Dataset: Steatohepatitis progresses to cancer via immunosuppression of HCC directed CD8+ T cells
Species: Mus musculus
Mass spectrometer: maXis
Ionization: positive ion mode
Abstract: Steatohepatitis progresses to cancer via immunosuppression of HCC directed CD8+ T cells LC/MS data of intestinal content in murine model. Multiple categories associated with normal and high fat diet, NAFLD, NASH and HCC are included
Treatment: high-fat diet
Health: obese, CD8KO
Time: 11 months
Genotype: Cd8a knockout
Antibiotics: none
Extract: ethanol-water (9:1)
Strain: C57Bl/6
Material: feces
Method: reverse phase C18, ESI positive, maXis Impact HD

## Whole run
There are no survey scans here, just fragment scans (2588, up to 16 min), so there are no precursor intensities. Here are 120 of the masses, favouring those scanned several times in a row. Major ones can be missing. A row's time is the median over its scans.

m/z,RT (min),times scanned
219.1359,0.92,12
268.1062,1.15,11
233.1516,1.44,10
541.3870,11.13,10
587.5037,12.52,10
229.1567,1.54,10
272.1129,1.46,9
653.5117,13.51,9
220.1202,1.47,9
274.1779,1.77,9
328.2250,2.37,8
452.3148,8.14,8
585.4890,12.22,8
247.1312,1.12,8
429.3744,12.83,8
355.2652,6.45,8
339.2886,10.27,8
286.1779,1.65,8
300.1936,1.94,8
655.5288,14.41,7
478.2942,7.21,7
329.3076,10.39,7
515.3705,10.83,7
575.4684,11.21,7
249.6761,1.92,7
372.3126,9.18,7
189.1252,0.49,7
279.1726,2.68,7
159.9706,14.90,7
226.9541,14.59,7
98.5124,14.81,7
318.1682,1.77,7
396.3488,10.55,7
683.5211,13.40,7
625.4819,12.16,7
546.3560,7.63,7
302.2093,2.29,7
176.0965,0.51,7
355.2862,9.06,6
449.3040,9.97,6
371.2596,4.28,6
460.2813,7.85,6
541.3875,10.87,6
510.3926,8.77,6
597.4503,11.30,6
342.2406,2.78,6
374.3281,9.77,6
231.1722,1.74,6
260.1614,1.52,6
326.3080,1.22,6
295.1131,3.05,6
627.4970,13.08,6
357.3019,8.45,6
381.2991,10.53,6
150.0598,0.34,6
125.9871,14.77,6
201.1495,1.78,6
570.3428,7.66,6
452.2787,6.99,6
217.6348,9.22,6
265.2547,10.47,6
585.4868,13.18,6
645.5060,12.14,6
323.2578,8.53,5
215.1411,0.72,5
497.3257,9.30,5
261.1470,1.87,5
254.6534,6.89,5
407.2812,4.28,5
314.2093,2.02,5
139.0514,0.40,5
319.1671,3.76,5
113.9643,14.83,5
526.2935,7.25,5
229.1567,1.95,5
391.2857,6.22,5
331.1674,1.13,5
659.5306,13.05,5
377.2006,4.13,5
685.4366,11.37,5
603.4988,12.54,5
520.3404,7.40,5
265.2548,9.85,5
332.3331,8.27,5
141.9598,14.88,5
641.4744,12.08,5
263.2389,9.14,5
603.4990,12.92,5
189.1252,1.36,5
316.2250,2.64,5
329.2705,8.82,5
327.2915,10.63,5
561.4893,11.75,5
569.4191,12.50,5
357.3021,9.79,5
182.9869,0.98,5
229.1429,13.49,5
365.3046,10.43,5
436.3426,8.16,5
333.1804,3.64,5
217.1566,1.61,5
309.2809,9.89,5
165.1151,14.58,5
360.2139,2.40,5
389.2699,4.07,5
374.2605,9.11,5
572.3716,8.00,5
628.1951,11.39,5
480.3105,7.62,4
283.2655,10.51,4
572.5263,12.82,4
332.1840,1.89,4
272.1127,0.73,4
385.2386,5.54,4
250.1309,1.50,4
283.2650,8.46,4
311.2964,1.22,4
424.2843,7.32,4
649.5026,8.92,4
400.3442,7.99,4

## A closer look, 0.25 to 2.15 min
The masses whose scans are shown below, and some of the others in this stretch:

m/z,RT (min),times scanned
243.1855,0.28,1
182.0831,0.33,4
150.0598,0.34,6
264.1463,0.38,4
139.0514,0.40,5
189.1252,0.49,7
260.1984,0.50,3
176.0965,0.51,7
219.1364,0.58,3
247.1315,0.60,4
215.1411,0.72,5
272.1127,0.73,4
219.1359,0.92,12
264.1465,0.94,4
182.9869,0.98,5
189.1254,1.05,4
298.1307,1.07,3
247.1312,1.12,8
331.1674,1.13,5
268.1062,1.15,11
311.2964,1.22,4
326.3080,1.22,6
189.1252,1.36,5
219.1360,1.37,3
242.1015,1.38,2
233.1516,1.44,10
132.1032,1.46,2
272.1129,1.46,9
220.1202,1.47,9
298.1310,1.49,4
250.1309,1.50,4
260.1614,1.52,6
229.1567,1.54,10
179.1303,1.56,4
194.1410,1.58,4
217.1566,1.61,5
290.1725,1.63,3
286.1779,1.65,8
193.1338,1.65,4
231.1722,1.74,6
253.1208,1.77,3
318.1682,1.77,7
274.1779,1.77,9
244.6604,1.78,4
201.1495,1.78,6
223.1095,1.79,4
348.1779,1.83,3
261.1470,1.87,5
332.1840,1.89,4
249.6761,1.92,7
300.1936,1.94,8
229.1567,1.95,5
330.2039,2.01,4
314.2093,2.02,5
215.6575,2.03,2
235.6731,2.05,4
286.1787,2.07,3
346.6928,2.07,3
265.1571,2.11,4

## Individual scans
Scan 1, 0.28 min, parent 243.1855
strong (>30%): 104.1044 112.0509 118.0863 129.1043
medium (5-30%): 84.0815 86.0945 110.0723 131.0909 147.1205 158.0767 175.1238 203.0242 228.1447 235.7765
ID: Neutral losses: C5H8 to 175.1238. Small ions: 84.0815 C5H10N+.

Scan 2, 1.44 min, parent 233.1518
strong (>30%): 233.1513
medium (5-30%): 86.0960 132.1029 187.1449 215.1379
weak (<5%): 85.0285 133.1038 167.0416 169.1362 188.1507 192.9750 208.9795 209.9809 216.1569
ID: Ion formula C10H21N2O4+; adduct and structure open. This scan alone may not settle the call.

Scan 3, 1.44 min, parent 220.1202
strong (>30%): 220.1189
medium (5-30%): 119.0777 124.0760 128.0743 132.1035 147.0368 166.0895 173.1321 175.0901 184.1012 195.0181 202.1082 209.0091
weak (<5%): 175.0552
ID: Ion formula C9H18NO5+; adduct and structure open. This scan alone may not settle the call.

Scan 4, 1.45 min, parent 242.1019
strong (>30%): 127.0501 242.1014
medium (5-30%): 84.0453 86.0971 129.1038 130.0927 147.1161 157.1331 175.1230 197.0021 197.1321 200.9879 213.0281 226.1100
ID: Ion formula probably C11H16NO5+. This scan alone may not settle the call. Much of the strong signal is not assigned to this ion.

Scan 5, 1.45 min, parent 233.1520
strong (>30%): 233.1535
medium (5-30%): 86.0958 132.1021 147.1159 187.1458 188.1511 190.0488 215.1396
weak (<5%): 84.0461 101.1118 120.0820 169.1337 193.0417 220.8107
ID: Ion formula probably C10H21N2O4+. (p = 0.53). Likely class: Carboxylic acids and derivatives.
Assigned peaks: 84.0461 C4H6NO+; 86.0958 C5H12N+; 120.0820 C8H10N+; 132.1021 C6H14NO2+; 169.1337 C9H17N2O+; 187.1458 C9H19N2O2+; 215.1396 C10H19N2O3+
Structure candidates for C10H20N2O4 [M+H]+, most likely first: 2-[(3-amino-2-hydroxybutanoyl)amino]-4-methylpentanoic acid, CC(C)CC(NC(=O)C(O)C(C)N)C(=O)O 11%; 2-[2-(hydroxyamino)butanoylamino]-4-methylpentanoic acid, CCC(NO)C(=O)NC(CC(C)C)C(=O)O 3%; none of these 86%

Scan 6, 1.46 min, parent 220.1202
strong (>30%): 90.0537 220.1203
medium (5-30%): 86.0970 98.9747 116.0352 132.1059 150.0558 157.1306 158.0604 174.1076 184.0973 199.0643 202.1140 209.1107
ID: Ion C9H18NO5+, likely [M+H]+ of C9H17NO5; structure open.

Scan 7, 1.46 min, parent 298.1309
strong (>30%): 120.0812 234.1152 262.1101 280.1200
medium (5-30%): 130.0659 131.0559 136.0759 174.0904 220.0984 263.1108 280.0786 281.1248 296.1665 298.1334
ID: Ion C14H20NO6+, likely [M+H]+ of C14H19NO6; structure open. (p = 0.78).
Assigned peaks: 120.0812 C8H10N+; 130.0659 C9H8N+; 136.0759 C8H10NO+; 174.0904 C11H12NO+; 220.0984 C12H14NO3+; 234.1152 C13H16NO3+; 262.1101 C14H16NO4+; 280.1200 C14H18NO5+

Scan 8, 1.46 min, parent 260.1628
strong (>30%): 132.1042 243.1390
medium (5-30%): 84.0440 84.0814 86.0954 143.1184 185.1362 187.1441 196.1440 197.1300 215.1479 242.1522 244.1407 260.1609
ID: Ion formula probably C11H22N3O4+. (p = 0.68).
Assigned peaks: 84.0440 C4H6NO+; 84.0814 C5H10N+; 86.0954 C5H12N+; 132.1042 C6H14NO2+; 143.1184 C7H15N2O+; 187.1441 C9H19N2O2+; 196.1440 C10H18N3O+; 197.1300 C10H17N2O2+; 242.1522 C11H20N3O3+; 260.1609 C11H22N3O4+ precursor
Structure candidates, most likely first: CC(C)CC(NC(=O)CCC(N)C(N)=O)C(=O)O as [M+H]+ (in silico) 9%; Pyroglutamylleucine, CC(C)CC(NC(=O)C1CCC(=O)N1)C(=O)O as [M+NH4]+ 7%; none of these 84%

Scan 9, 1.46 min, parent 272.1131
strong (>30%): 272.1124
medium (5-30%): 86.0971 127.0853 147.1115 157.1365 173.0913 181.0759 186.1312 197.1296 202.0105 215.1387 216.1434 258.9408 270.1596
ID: Ion formula probably C10H19NNaO6+. This ion alone may not settle the call.

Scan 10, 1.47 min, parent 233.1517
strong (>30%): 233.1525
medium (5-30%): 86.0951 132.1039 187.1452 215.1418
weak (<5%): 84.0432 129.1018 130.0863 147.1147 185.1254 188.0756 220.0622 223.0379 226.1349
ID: Ion C10H21N2O4+, likely [M+H]+ of C10H20N2O4; structure open. (p = 0.82). Likely class: Carboxylic acids and derivatives.
Assigned peaks: 84.0432 C4H6NO+; 86.0951 C5H12N+; 129.1018 C6H13N2O+; 130.0863 C6H12NO2+; 132.1039 C6H14NO2+; 147.1147 C6H15N2O2+; 187.1452 C9H19N2O2+; 215.1418 C10H19N2O3+; 233.1525 C10H21N2O4+ precursor

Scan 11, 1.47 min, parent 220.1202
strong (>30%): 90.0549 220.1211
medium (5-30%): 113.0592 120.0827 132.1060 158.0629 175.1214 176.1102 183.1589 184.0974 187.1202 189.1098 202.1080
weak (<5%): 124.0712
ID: Ion formula probably C9H18NO5+.

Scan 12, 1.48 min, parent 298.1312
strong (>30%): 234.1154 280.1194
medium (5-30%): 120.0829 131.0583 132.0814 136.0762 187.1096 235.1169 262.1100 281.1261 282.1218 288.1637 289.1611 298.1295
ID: Ion formula probably C14H20NO6+. (p = 0.56).
Assigned peaks: 120.0829 C8H10N+; 132.0814 C9H10N+; 136.0762 C8H10NO+; 234.1154 C13H16NO3+; 262.1100 C14H16NO4+; 280.1194 C14H18NO5+; 298.1295 C14H20NO6+ precursor
Structure candidates for C14H19NO6 [M+H]+, most likely first: COc1ccc(C=NC2C(O)OC(CO)C(O)C2O)cc1 14%; none of these 86%

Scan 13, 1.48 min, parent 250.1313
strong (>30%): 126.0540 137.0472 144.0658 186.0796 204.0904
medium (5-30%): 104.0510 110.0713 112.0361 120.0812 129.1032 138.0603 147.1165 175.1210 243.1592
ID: Ion formula C10H20NO6+; adduct and structure open. This scan alone may not settle the call.

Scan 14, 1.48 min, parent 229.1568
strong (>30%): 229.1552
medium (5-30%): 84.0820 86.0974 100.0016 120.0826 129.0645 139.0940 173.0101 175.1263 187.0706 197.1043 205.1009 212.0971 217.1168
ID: Ion formula C11H21N2O3+; adduct and structure open. This scan alone may not settle the call.

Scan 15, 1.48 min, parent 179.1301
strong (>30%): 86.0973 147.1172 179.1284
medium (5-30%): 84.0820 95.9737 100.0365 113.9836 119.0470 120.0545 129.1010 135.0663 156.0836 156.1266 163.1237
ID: Small ions: 86.0973 C5H12N+, 84.0820 C5H10N+.

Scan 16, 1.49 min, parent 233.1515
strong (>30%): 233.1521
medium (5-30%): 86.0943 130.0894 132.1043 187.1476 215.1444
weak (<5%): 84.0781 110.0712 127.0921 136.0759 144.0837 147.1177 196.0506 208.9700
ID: Ion formula probably C10H21N2O4+.

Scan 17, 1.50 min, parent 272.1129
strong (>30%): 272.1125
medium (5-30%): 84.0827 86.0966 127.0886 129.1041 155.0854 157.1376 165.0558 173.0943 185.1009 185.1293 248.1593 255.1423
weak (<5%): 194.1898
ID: Ion formula C10H19NNaO6+; adduct and structure open. This ion alone may not settle the call.

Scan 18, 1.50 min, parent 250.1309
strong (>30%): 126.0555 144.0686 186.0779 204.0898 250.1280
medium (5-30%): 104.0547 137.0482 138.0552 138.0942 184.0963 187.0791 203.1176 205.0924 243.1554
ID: [M+H]+ of C10H19NO6; best candidate, uncertain: CCOC1OC(CO)C(O)C(O)C1NC(C)=O. (p = 0.61). Likely class: Organooxygen compounds. This scan alone may not settle the call.
Assigned peaks: 126.0555 C6H8NO2+; 138.0552 C7H8NO2+; 184.0963 C9H14NO3+; 186.0779 C8H12NO4+; 204.0898 C8H14NO5+; 250.1280 C10H20NO6+ precursor
Structure candidates for C10H19NO6 [M+H]+, most likely first: CCOC1OC(CO)C(O)C(O)C1NC(C)=O 61%; COC1OC(CO)C(O)C(OC)C1NC(C)=O 3%; none of these 36%

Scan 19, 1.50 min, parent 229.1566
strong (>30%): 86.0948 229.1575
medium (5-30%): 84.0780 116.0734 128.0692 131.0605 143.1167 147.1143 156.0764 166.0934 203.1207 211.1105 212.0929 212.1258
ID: Ion formula C11H21N2O3+; adduct and structure open. This scan alone may not settle the call.

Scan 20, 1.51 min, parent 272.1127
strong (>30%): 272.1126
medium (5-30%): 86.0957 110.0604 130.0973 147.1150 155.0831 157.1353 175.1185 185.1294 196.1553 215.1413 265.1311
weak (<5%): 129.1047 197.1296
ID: Comes out with scan 18, and together they fit one molecule, C10H19NO6, as [M+H]+ there and [M+Na]+ here. That would make the ion C10H19NNaO6+.

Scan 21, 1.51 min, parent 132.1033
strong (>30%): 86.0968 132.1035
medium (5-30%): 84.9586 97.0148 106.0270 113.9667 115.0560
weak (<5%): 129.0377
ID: Ion C6H14NO2+, likely [M+H]+ of C6H13NO2; structure open. (p = 0.92). Likely class: Carboxylic acids and derivatives. This scan alone may not settle the call.
Assigned peaks: 86.0968 C5H12N+; 132.1035 C6H14NO2+ precursor
Structure candidates for C6H13NO2 [M+H]+, most likely first: Leucine, CC(C)CC(N)C(=O)O 41%; Isoleucine, CCC(C)C(N)C(=O)O 9%; none of these 50%

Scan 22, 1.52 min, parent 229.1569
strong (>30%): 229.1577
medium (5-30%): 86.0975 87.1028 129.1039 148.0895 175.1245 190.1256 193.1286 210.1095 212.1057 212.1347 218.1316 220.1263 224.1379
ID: Ion formula probably C11H21N2O3+. This scan alone may not settle the call.

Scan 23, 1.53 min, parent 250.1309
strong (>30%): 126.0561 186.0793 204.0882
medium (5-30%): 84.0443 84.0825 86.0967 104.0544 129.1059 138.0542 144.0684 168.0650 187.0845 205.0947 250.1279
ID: [M+H]+ of C10H19NO6; best candidate, uncertain: CCOC1OC(CO)C(O)C(O)C1NC(C)=O. (p = 0.59). Likely class: Organooxygen compounds.
Assigned peaks: 84.0443 C4H6NO+; 84.0825 C5H10N+; 86.0967 C5H12N+; 126.0561 C6H8NO2+; 138.0542 C7H8NO2+; 168.0650 C8H10NO3+; 204.0882 C8H14NO5+; 250.1279 C10H20NO6+ precursor
Structure candidates for C10H19NO6 [M+H]+, most likely first: CCOC1OC(CO)C(O)C(O)C1NC(C)=O 59%; none of these 41%

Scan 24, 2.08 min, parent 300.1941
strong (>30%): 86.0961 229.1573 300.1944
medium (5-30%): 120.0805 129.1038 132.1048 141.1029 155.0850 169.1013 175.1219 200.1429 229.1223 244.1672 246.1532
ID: Ion C14H26N3O4+, likely [M+H]+ of C14H25N3O4; structure open. This scan alone may not settle the call. (p = 0.72).
Assigned peaks: 86.0961 C5H12N+; 120.0805 C8H10N+; 129.1038 C6H13N2O+; 141.1029 C7H13N2O+; 155.0850 C12H11+; 169.1013 C13H13+; 175.1219 C11H15N2+; 229.1573 C11H21N2O3+; 244.1672 C11H22N3O3+; 300.1944 C14H26N3O4+ precursor
Structure candidates for C14H25N3O4 [M+H]+, most likely first: Ala-Pro-Ile, CCC(C)C(NC(=O)C1CCCN1C(=O)C(C)N)C(=O)O 25%; Ala-Pro-Leu, CC(C)CC(NC(=O)C1CCCN1C(=O)C(C)N)C(=O)O 11%; Pro-Ala-Ile, CCC(C)C(NC(=O)C(C)NC(=O)C1CCCN1)C(=O)O 5%; none of these 59%

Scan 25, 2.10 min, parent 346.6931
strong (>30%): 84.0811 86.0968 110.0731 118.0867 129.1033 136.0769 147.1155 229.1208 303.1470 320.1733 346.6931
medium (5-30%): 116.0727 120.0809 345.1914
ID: Small ions: 118.0867 C5H12NO2+, 116.0727 C5H10NO2+, 86.0968 C5H12N+, 84.0811 C5H10N+.

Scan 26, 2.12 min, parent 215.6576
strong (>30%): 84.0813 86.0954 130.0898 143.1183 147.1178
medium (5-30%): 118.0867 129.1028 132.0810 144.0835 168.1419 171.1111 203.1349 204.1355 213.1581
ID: No annotation.

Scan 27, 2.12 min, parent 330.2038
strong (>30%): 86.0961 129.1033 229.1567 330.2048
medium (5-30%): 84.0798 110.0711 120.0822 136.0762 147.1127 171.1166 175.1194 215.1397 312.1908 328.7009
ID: Ion C15H28N3O5+, likely [M+H]+ of C15H27N3O5; structure open. This scan alone may not settle the call. (p = 0.87).
Assigned peaks: 84.0798 C5H10N+; 86.0961 C5H12N+; 110.0711 C5H8N3+; 120.0822 C8H10N+; 129.1033 C6H13N2O+; 136.0762 C8H10NO+; 147.1127 C6H15N2O2+; 171.1166 C13H15+; 215.1397 C10H19N2O3+; 229.1567 C11H21N2O3+; 312.1908 C15H26N3O4+; 330.2048 C15H28N3O5+ precursor
Structure candidates for C15H27N3O5 [M+H]+, most likely first: Thr-Ile-Pro, CCC(C)C(NC(=O)C(N)C(C)O)C(=O)N1CCCC1C(=O)O 6%; Thr-Leu-Pro, CC(C)CC(NC(=O)C(N)C(C)O)C(=O)N1CCCC1C(=O)O 4%; Ile-Thr-Pro, CCC(C)C(N)C(=O)NC(C(=O)N1CCCC1C(=O)O)C(C)O 4%; Leu-Thr-Pro, CC(C)CC(N)C(=O)NC(C(=O)N1CCCC1C(=O)O)C(C)O 3%; none of these 83%

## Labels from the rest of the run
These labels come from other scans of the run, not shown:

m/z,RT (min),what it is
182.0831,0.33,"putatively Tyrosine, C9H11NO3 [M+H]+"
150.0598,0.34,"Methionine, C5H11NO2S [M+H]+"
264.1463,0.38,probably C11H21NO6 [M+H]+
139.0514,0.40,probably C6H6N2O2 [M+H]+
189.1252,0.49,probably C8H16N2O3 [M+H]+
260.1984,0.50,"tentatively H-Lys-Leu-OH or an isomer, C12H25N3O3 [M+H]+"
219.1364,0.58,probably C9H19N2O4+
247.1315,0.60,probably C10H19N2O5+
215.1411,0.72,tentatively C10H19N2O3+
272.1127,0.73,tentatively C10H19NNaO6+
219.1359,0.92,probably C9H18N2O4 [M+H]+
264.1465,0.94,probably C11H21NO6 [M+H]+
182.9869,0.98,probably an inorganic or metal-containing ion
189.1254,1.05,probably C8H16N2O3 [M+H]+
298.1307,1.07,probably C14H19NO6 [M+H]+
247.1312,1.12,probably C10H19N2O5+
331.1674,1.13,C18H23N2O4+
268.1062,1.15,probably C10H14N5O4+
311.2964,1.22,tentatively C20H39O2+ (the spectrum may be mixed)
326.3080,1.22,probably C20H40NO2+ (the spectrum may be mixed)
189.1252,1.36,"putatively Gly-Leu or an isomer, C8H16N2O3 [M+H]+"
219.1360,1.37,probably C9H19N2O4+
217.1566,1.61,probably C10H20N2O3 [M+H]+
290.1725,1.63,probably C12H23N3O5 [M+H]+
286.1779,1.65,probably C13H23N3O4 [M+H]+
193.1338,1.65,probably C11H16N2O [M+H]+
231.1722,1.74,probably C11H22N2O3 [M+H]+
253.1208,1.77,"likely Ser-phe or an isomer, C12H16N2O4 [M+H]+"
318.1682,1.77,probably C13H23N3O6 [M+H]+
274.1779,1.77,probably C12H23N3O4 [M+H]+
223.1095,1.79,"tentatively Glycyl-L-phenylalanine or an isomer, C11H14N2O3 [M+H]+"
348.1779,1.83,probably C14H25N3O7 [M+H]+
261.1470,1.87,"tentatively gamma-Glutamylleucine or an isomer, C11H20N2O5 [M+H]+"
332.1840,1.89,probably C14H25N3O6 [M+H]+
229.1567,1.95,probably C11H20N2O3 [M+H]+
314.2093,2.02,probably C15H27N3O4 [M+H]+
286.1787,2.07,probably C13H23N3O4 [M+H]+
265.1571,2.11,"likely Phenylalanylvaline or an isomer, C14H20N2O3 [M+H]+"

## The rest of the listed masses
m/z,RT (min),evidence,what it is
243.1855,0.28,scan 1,no label
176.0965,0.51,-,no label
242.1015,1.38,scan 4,tentatively C11H16NO5+ (the spectrum may be mixed)
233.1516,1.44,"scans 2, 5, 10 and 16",probably C10H20N2O4 [M+H]+
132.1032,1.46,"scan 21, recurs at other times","probably C6H13NO2 [M+H]+ (perhaps background, or a peak's tail)"
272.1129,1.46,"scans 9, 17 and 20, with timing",probably [M+Na]+ of the molecule that gives 250.1309 (tentatively CCOC1OC(CO)C(O)C(O)C1NC(C)=O)
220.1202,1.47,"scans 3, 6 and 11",probably C9H17NO5 [M+H]+
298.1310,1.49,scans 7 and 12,probably C14H19NO6 [M+H]+
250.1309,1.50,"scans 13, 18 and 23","tentatively CCOC1OC(CO)C(O)C(O)C1NC(C)=O, C10H19NO6 [M+H]+"
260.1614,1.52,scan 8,tentatively C11H22N3O4+
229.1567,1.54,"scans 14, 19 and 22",probably C11H21N2O3+
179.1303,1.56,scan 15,no label
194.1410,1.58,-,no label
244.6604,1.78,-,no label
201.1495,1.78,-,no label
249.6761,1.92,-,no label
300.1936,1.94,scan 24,probably C14H25N3O4 [M+H]+
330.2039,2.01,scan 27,probably C15H27N3O5 [M+H]+
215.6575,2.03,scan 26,no label
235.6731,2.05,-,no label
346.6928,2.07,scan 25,no label

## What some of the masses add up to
- At 1.50 min, 2 masses probably come from one molecule, tentatively CCOC1OC(CO)C(O)C(O)C1NC(C)=O (C10H19NO6): 250.1309 [M+H]+ and 272.1129 [M+Na]+.